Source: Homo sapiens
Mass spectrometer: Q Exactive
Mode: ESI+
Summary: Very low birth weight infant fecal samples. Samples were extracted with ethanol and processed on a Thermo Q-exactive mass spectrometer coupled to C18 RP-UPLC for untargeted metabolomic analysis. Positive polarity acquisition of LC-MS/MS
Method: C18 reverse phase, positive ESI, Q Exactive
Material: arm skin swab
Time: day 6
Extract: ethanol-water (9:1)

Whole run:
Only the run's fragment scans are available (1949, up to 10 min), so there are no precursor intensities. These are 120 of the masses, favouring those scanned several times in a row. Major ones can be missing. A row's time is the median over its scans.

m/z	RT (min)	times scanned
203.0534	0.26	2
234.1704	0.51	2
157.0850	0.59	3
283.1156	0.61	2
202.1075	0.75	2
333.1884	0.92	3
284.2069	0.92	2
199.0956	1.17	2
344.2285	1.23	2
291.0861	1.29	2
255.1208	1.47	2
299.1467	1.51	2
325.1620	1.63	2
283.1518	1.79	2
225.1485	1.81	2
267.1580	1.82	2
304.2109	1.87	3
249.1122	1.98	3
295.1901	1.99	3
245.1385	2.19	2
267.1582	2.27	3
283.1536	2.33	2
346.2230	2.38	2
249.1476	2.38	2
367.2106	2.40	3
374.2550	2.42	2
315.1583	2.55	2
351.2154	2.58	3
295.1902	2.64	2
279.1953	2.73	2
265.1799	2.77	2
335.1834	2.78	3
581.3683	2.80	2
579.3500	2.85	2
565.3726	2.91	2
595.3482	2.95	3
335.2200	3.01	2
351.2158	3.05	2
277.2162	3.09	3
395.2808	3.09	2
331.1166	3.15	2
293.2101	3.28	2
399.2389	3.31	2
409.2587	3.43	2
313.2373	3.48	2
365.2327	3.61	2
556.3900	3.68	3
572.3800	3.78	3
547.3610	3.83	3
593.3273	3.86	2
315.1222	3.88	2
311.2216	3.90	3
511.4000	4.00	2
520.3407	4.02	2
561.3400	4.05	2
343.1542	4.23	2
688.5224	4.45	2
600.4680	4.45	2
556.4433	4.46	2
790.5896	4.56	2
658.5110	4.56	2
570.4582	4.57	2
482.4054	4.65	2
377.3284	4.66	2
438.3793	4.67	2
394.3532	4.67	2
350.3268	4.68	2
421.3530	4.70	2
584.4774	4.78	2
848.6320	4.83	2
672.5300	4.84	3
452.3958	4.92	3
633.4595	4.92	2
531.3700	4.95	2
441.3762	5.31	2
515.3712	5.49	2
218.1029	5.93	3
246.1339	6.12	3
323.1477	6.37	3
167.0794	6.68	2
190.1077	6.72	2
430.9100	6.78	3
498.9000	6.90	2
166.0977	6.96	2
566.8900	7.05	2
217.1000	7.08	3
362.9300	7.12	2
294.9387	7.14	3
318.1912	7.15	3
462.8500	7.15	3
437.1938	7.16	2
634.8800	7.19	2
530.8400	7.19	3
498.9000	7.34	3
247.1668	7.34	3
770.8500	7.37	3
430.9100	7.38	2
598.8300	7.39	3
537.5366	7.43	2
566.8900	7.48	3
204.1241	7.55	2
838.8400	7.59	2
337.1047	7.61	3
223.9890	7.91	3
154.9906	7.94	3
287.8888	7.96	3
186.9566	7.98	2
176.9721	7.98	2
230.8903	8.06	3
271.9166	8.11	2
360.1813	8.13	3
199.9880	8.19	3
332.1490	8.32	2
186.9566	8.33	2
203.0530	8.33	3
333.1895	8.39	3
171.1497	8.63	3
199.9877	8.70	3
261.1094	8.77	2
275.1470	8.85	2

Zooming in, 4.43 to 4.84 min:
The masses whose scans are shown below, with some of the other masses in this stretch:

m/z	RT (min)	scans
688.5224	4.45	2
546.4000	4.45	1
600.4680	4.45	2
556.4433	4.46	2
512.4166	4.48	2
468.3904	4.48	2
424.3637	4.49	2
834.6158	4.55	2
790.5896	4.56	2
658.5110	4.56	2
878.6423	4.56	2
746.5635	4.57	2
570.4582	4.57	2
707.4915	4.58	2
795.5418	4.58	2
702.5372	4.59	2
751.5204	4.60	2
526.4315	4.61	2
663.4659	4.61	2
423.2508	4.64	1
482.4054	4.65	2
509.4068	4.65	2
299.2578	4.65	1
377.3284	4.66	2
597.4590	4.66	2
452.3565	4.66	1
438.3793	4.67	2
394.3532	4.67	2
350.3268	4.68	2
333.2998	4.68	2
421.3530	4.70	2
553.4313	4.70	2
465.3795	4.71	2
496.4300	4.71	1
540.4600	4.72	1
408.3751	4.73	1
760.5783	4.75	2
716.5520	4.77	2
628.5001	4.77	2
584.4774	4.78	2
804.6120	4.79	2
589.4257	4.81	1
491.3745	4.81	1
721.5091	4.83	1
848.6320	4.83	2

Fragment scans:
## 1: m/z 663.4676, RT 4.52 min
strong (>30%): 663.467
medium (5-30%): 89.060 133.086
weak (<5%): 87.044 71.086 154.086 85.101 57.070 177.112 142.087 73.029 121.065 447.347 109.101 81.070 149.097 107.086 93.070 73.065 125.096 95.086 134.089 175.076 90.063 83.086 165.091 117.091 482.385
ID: Ion formula probably C33H68NaO11+. This ion alone may not settle the call. Estimated probability 0.68.
Fragment ions: 57.070 C4H9+; 71.086 C5H11+; 73.029 C3H5O2+; 73.065 C4H9O+; 81.070 C6H9+; 83.086 C6H11+; 85.101 C6H13+; 87.044 C4H7O2+; 89.060 C4H9O2+; 93.070 C7H9+; 95.086 C7H11+; 107.086 C8H11+; 109.101 C8H13+; 117.091 C6H13O2+; 121.065 C8H9O+; 125.096 C8H13O+; 133.086 C6H13O3+; 149.097 C10H13O+; 165.091 C10H13O2+; 175.076 C11H11O2+; 177.112 C8H17O4+; 663.467 C33H68NaO11+ (precursor)

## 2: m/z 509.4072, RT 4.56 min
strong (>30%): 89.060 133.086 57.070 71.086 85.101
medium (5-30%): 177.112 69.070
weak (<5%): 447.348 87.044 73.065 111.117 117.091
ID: Small ions: 89.060 C4H9O2+, 85.101 C6H13+, 71.086 C5H11+, 69.070 C5H9+, 57.070 C4H9+. Often a marker: 89.060 (polyethylene glycol unit); isomers are possible.

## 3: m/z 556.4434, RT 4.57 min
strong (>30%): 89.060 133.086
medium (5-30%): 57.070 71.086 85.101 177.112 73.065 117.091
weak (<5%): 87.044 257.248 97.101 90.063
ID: [M+NH4]+ of C28H58O9; probably Octaethylene glycol monododecyl ether, CCCCCCCCCCCCOCCOCCOCCOCCOCCOCCOCCOCCO or a near isomer. Estimated probability 0.74. Class: Organooxygen compounds.
Fragment ions: 57.070 C4H9+; 71.086 C5H11+; 73.065 C4H9O+; 85.101 C6H13+; 87.044 C4H7O2+; 89.060 C4H9O2+; 97.101 C7H13+; 117.091 C6H13O2+; 133.086 C6H13O3+; 177.112 C8H17O4+; 257.248 C16H33O2+

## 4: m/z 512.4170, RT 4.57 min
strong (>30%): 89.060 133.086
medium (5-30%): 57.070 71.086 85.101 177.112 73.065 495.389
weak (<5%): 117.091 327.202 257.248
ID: [M+NH4]+ of C26H54O8; a weak lead is Dodecylheptaglycol, CCCCCCCCCCCCOCCOCCOCCOCCOCCOCCOCCO or something close to it. Estimated probability 0.54.
Fragment ions: 57.070 C4H9+; 71.086 C5H11+; 73.065 C4H9O+; 85.101 C6H13+; 89.060 C4H9O2+; 117.091 C6H13O2+; 133.086 C6H13O3+; 177.112 C8H17O4+; 257.248 C16H33O2+; 327.202 C14H31O8+; 495.389 C26H55O8+ (NH3 lost)

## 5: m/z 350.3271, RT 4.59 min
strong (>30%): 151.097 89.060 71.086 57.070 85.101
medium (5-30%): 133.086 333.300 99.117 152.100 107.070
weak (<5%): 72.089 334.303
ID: [M+NH4]+ of C19H40O4; a weak lead is 2-[2-(2-tridecoxyethoxy)ethoxy]ethanol, CCCCCCCCCCCCCOCCOCCOCCO or something close to it. Estimated probability 0.59. Class: Organooxygen compounds.
Fragment ions: 57.070 C4H9+; 71.086 C5H11+; 85.101 C6H13+; 99.117 C7H15+; 107.070 C4H11O3+; 151.097 C6H15O4+; 333.300 C19H41O4+ (NH3 lost)

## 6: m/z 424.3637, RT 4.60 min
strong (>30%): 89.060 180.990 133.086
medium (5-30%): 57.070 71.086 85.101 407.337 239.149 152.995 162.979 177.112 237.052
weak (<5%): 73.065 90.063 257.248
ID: [M+NH4]+ of C22H46O6; a weak lead is Laureth-5, CCCCCCCCCCCCOCCOCCOCCOCCOCCO or something close to it. Estimated probability 0.66. Class: Organooxygen compounds.
Fragment ions: 57.070 C4H9+; 71.086 C5H11+; 73.065 C4H9O+; 85.101 C6H13+; 239.149 C10H23O6+; 407.337 C22H47O6+ (NH3 lost)

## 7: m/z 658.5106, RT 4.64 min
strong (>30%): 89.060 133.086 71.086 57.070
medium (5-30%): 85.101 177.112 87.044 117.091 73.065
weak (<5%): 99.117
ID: [M+NH4]+ of C33H68O11; a weak lead is C13-Alcohol-10-ethoxylate, CCCCCCCCCCCCCOCCOCCOCCOCCOCCOCCOCCOCCOCCOCCO or something close to it. Estimated probability 0.53. Class: Organooxygen compounds.
Candidates for C33H68O11 [M+NH4]+, with the chance of each: C13-Alcohol-10-ethoxylate, CCCCCCCCCCCCCOCCOCCOCCOCCOCCOCCOCCOCCOCCOCCO: 0.38; CC(C)CCCCCCCCCCOCCOCCOCCOCCOCCOCCOCCOCCOCCOCCO: 0.04; none of these: 0.58
Fragment ions: 57.070 C4H9+; 71.086 C5H11+; 73.065 C4H9O+; 85.101 C6H13+; 87.044 C4H7O2+; 89.060 C4H9O2+; 99.117 C7H15+; 117.091 C6H13O2+; 133.086 C6H13O3+; 177.112 C8H17O4+

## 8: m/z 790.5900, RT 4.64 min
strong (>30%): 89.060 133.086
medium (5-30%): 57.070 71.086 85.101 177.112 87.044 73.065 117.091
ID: Likely formula C39H80O14 ([M+NH4]+, ion C39H84NO14+). Estimated probability 0.90. Class: Organooxygen compounds.
Candidates for C39H80O14 [M+NH4]+, with the chance of each: CCCCCCCCCCCCCOCCOCCOCCOCCOCCOCCOCCOCCOCCOCCOCCOCCOCCO: 0.26; CC(C)CCCCCCCCCCOCCOCCOCCOCCOCCOCCOCCOCCOCCOCCOCCOCCOCCO: 0.05; none of these: 0.69
Fragment ions: 57.070 C4H9+; 71.086 C5H11+; 73.065 C4H9O+; 85.101 C6H13+; 87.044 C4H7O2+; 89.060 C4H9O2+; 117.091 C6H13O2+; 133.086 C6H13O3+; 177.112 C8H17O4+

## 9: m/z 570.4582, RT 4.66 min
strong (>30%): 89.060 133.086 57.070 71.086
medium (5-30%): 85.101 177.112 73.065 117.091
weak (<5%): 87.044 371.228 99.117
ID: [M+NH4]+ of C29H60O9; a weak lead is CCCCCCCCCCCCCOCCOCCOCCOCCOCCOCCOCCOCCO or something close to it. Estimated probability 0.52. Class: Organooxygen compounds.
Candidates for C29H60O9 [M+NH4]+, with the chance of each: CCCCCCCCCCCCCOCCOCCOCCOCCOCCOCCOCCOCCO: 0.41; CC(C)CCCCCCCCCCOCCOCCOCCOCCOCCOCCOCCOCCO: 0.10; none of these: 0.49
Fragment ions: 57.070 C4H9+; 71.086 C5H11+; 73.065 C4H9O+; 85.101 C6H13+; 87.044 C4H7O2+; 89.060 C4H9O2+; 99.117 C7H15+; 117.091 C6H13O2+; 133.086 C6H13O3+; 177.112 C8H17O4+; 371.228 C16H35O9+

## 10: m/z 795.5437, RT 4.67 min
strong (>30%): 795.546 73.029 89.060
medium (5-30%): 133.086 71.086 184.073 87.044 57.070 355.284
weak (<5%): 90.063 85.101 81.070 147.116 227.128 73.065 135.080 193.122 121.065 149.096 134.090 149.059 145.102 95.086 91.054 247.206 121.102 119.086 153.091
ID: Comes out with scan 8, and the two masses fit one molecule, C39H80O14, as [M+NH4]+ there and [M+Na]+ here. Without that clue: Small ions: 147.116 C11H15+, 145.102 C11H13+, 121.102 C9H13+, 119.086 C9H11+, 95.086 C7H11+, 91.054 C7H7+, 89.060 C4H9O2+, 87.044 C4H7O2+, 85.101 C6H13+, 81.070 C6H9+, 73.065 C4H9O+, 73.029 C3H5O2+, 71.086 C5H11+, 57.070 C4H9+. Often a marker: 89.060 (polyethylene glycol unit); isomers are possible.

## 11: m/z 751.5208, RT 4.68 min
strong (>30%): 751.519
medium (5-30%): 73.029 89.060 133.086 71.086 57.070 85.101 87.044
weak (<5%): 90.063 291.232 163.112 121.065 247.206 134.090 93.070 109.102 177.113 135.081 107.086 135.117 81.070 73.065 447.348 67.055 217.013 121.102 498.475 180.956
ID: Ion formula probably C37H76NaO13+. This ion alone may not settle the call. Estimated probability 0.73.
Fragment ions: 57.070 C4H9+; 67.055 C5H7+; 71.086 C5H11+; 73.029 C3H5O2+; 73.065 C4H9O+; 81.070 C6H9+; 85.101 C6H13+; 87.044 C4H7O2+; 89.060 C4H9O2+; 93.070 C7H9+; 107.086 C8H11+; 109.102 C8H13+; 121.065 C8H9O+; 121.102 C9H13+; 133.086 C6H13O3+; 135.081 C9H11O+; 135.117 C10H15+; 163.112 C11H15O+; 177.113 C8H17O4+; 247.206 C17H27O+; 291.232 C19H31O2+; 751.519 C37H76NaO13+ (precursor)

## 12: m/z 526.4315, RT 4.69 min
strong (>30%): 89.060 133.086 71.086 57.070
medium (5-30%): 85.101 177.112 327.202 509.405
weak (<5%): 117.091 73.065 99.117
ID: [M+NH4]+ of C27H56O8; a weak lead is CCCCCCCCCCCCCOCCOCCOCCOCCOCCOCCOCCO or something close to it. Estimated probability 0.69. Class: Organooxygen compounds.
Fragment ions: 57.070 C4H9+; 71.086 C5H11+; 73.065 C4H9O+; 85.101 C6H13+; 99.117 C7H15+; 117.091 C6H13O2+; 327.202 C14H31O8+; 509.405 C27H57O8+ (NH3 lost)

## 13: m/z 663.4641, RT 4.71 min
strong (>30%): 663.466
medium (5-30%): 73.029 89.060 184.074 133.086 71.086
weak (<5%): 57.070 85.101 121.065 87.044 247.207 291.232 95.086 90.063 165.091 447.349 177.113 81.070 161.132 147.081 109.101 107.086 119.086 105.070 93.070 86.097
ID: Elutes with scan 7, and the two masses fit one molecule, C33H68O11, as [M+NH4]+ there and [M+Na]+ here. From this scan alone: Small ions: 121.065 C8H9O+, 95.086 C7H11+, 89.060 C4H9O2+, 87.044 C4H7O2+, 85.101 C6H13+, 81.070 C6H9+, 73.029 C3H5O2+, 71.086 C5H11+, 57.070 C4H9+. Often a marker: 89.060 (polyethylene glycol unit); isomers are possible.

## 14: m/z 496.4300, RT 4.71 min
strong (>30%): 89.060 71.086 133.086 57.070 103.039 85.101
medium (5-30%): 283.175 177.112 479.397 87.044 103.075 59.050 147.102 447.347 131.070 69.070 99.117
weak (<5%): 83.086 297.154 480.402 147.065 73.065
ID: Small ions: 103.039 C4H7O3+, 99.117 C7H15+, 89.060 C4H9O2+, 87.044 C4H7O2+, 85.101 C6H13+, 71.086 C5H11+, 69.070 C5H9+, 59.050 C3H7O+, 57.070 C4H9+. Often a marker: 89.060 (polyethylene glycol unit); isomers are possible.

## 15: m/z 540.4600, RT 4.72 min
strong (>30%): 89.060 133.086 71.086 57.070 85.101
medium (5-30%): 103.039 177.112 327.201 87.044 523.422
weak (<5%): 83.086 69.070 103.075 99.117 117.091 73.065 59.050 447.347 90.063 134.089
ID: Small ions: 103.039 C4H7O3+, 89.060 C4H9O2+, 87.044 C4H7O2+, 85.101 C6H13+, 71.086 C5H11+, 57.070 C4H9+. Often a marker: 89.060 (polyethylene glycol unit); isomers are possible.

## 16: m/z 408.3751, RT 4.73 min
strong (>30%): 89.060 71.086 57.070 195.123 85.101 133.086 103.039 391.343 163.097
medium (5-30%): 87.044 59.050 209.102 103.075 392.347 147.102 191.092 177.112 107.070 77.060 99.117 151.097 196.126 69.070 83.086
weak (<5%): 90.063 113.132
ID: Small ions: 107.070 C4H11O3+, 103.039 C4H7O3+, 99.117 C7H15+, 89.060 C4H9O2+, 87.044 C4H7O2+, 85.101 C6H13+, 83.086 C6H11+, 77.060 C3H9O2+, 71.086 C5H11+, 69.070 C5H9+, 59.050 C3H7O+, 57.070 C4H9+. Often a marker: 89.060 (polyethylene glycol unit); isomers are possible.

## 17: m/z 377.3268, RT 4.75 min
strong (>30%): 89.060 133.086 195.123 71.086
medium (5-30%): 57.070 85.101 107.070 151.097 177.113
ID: [M+H]+ of C21H44O5; a weak lead is 2-[2-[2-(2-tridecoxyethoxy)ethoxy]ethoxy]ethanol, CCCCCCCCCCCCCOCCOCCOCCOCCO or something close to it. Estimated probability 0.58. Class: Organooxygen compounds.
Fragment ions: 57.070 C4H9+; 71.086 C5H11+; 85.101 C6H13+; 107.070 C4H11O3+; 151.097 C6H15O4+; 195.123 C8H19O5+

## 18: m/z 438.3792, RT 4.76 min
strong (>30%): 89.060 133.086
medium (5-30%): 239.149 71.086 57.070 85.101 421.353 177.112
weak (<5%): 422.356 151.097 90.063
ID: Likely formula C23H48O6 ([M+NH4]+, ion C23H52NO6+). Estimated probability 0.89. Class: Organooxygen compounds.
Fragment ions: 57.070 C4H9+; 71.086 C5H11+; 85.101 C6H13+; 151.097 C6H15O4+; 239.149 C10H23O6+; 421.353 C23H49O6+ (NH3 lost)

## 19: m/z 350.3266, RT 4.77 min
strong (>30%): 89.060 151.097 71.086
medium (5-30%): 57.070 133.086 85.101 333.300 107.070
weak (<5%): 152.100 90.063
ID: [M+NH4]+ of C19H40O4; a weak lead is 2-[2-(2-tridecoxyethoxy)ethoxy]ethanol, CCCCCCCCCCCCCOCCOCCOCCO or something close to it. Estimated probability 0.59. Class: Organooxygen compounds.
Fragment ions: 57.070 C4H9+; 71.086 C5H11+; 85.101 C6H13+; 107.070 C4H11O3+; 151.097 C6H15O4+; 333.300 C19H41O4+ (NH3 lost)

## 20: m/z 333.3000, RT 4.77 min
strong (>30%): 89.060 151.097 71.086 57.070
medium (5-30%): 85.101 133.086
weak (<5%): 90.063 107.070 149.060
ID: Elutes with scan 5, and together they fit one molecule, C19H40O4, as [M+NH4]+ there and [M+H]+ here. [M+H]+ of C19H40O4; a weak lead is 2-[2-(2-tridecoxyethoxy)ethoxy]ethanol, CCCCCCCCCCCCCOCCOCCOCCO or something close to it. Estimated probability 0.65. Class: Organooxygen compounds.
Fragment ions: 57.070 C4H9+; 71.086 C5H11+; 85.101 C6H13+; 107.070 C4H11O3+; 151.097 C6H15O4+

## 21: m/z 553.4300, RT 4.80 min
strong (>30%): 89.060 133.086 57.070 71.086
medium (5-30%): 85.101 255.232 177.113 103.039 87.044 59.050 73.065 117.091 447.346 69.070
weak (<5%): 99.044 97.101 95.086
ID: Likely formula C29H60O9 ([M+H]+, ion C29H61O9+). Estimated probability 0.77. Class: Organooxygen compounds.
Candidates for C29H60O9 [M+H]+, with the chance of each: CCCCCCCCCCCCCOCCOCCOCCOCCOCCOCCOCCOCCO: 0.08; CCCCCCCCCCCCOCC(C)OCCOCCOCCOCCOCCOCCOCCO: 0.06; none of these: 0.86
Fragment ions: 57.070 C4H9+; 59.050 C3H7O+; 69.070 C5H9+; 71.086 C5H11+; 73.065 C4H9O+; 85.101 C6H13+; 87.044 C4H7O2+; 89.060 C4H9O2+; 95.086 C7H11+; 97.101 C7H13+; 99.044 C5H7O2+; 103.039 C4H7O3+; 117.091 C6H13O2+; 133.086 C6H13O3+; 177.113 C8H17O4+; 255.232 C16H31O2+

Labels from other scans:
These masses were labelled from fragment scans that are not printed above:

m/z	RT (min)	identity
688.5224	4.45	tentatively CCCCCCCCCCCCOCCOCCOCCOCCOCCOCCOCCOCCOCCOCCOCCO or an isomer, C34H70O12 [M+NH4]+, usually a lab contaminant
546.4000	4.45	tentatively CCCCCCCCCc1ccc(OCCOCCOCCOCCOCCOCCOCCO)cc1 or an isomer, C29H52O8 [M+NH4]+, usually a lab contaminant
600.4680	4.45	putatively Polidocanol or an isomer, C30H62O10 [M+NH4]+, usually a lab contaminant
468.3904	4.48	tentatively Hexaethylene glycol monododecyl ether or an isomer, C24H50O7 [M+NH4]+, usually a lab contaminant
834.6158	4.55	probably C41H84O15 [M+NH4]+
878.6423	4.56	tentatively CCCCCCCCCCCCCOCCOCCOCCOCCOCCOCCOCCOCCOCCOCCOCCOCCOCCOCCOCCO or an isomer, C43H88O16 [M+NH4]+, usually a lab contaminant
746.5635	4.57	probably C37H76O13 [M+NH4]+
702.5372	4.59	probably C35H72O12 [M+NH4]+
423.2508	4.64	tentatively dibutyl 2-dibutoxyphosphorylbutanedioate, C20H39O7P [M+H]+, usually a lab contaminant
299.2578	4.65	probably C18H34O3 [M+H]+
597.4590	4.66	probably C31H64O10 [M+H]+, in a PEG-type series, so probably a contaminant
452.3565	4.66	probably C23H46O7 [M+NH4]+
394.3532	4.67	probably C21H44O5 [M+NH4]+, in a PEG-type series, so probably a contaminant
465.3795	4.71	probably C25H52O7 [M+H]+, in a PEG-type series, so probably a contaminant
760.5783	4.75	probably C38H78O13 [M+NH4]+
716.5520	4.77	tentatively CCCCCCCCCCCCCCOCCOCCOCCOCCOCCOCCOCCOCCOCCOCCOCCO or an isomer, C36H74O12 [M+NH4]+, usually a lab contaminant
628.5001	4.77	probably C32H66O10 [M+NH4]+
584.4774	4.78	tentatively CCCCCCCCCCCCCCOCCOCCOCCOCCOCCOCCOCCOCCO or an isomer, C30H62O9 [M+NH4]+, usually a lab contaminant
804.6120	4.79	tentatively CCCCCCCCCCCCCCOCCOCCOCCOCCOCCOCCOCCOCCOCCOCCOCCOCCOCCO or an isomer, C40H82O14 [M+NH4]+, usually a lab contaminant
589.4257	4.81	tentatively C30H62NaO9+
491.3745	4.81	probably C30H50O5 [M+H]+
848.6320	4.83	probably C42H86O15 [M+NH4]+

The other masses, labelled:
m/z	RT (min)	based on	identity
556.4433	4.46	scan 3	likely Octaethylene glycol monododecyl ether or an isomer, C28H58O9 [M+NH4]+, usually a lab contaminant
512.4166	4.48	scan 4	tentatively Dodecylheptaglycol or an isomer, C26H54O8 [M+NH4]+, usually a lab contaminant
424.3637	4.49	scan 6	tentatively Laureth-5 or an isomer, C22H46O6 [M+NH4]+, usually a lab contaminant
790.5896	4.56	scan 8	probably C39H80O14 [M+NH4]+
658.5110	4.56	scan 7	tentatively C13-Alcohol-10-ethoxylate or an isomer, C33H68O11 [M+NH4]+, usually a lab contaminant
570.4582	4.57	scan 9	tentatively CCCCCCCCCCCCCOCCOCCOCCOCCOCCOCCOCCOCCO or an isomer, C29H60O9 [M+NH4]+, usually a lab contaminant
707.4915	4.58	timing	probably [M+Na]+ of the molecule that gives 702.5372 (C35H72O12)
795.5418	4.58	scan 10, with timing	probably [M+Na]+ of the molecule that gives 790.5896 (C39H80O14)
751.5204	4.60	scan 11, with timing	probably [M+Na]+ of the molecule that gives 746.5635 (C37H76O13)
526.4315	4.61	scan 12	tentatively CCCCCCCCCCCCCOCCOCCOCCOCCOCCOCCOCCO or an isomer, C27H56O8 [M+NH4]+, usually a lab contaminant
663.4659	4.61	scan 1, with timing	probably [M+Na]+ of the molecule that gives 658.5110 (tentatively C13-Alcohol-10-ethoxylate or an isomer), usually a lab contaminant
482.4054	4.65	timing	probably [M+NH4]+ of the molecule that gives 465.3795 (C25H52O7), in a PEG-type series, so probably a contaminant
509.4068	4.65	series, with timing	probably [M+H]+ of the molecule that gives 526.4315 (tentatively CCCCCCCCCCCCCOCCOCCOCCOCCOCCOCCOCCO or an isomer), usually a lab contaminant
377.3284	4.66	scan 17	tentatively 2-[2-[2-(2-tridecoxyethoxy)ethoxy]ethoxy]ethanol or an isomer, C21H44O5 [M+H]+, usually a lab contaminant
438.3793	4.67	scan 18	probably C23H48O6 [M+NH4]+, in a PEG-type series, so probably a contaminant
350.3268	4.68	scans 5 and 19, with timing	probably [M+NH4]+ of the molecule that gives 333.2998 (tentatively 2-[2-(2-tridecoxyethoxy)ethoxy]ethanol or an isomer), usually a lab contaminant
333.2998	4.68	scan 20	tentatively 2-[2-(2-tridecoxyethoxy)ethoxy]ethanol or an isomer, C19H40O4 [M+H]+, usually a lab contaminant
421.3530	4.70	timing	probably [M+H]+ of the molecule that gives 438.3793 (C23H48O6), in a PEG-type series, so probably a contaminant
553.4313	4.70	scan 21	probably C29H60O9 [M+H]+, in a PEG-type series, so probably a contaminant
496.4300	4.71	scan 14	unknown
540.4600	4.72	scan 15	unknown
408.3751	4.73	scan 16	unknown
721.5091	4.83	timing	probably [M+Na]+ of the molecule that gives 716.5520 (C36H74O12), usually a lab contaminant

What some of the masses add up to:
- At 4.56 min, 2 masses probably come from one molecule, C39H80O14: 790.5896 [M+NH4]+ and 795.5418 [M+Na]+.
- At 4.56 min, 2 masses probably come from one molecule, tentatively C13-Alcohol-10-ethoxylate or an isomer (C33H68O11), usually a lab contaminant: 658.5110 [M+NH4]+ and 663.4659 [M+Na]+.
- At 4.57 min, 2 masses probably come from one molecule, C37H76O13: 746.5635 [M+NH4]+ and 751.5204 [M+Na]+.
- At 4.59 min, 2 masses probably come from one molecule, C35H72O12: 702.5372 [M+NH4]+ and 707.4915 [M+Na]+.
- At 4.61 min, 2 masses probably come from one molecule, tentatively CCCCCCCCCCCCCOCCOCCOCCOCCOCCOCCOCCO or an isomer (C27H56O8), usually a lab contaminant: 526.4315 [M+NH4]+ and 509.4068 [M+H]+.
- At 4.67 min, 2 masses probably come from one molecule, C23H48O6, in a PEG-type series, so probably a contaminant: 438.3793 [M+NH4]+ and 421.3530 [M+H]+.
- At 4.68 min, 2 masses probably come from one molecule, tentatively 2-[2-(2-tridecoxyethoxy)ethoxy]ethanol or an isomer (C19H40O4), usually a lab contaminant: 333.2998 [M+H]+ and 350.3268 [M+NH4]+.
- At 4.71 min, 2 masses probably come from one molecule, C25H52O7, in a PEG-type series, so probably a contaminant: 465.3795 [M+H]+ and 482.4054 [M+NH4]+.
- At 4.77 min, 2 masses probably come from one molecule, tentatively CCCCCCCCCCCCCCOCCOCCOCCOCCOCCOCCOCCOCCOCCOCCOCCO or an isomer (C36H74O12), usually a lab contaminant: 716.5520 [M+NH4]+ and 721.5091 [M+Na]+.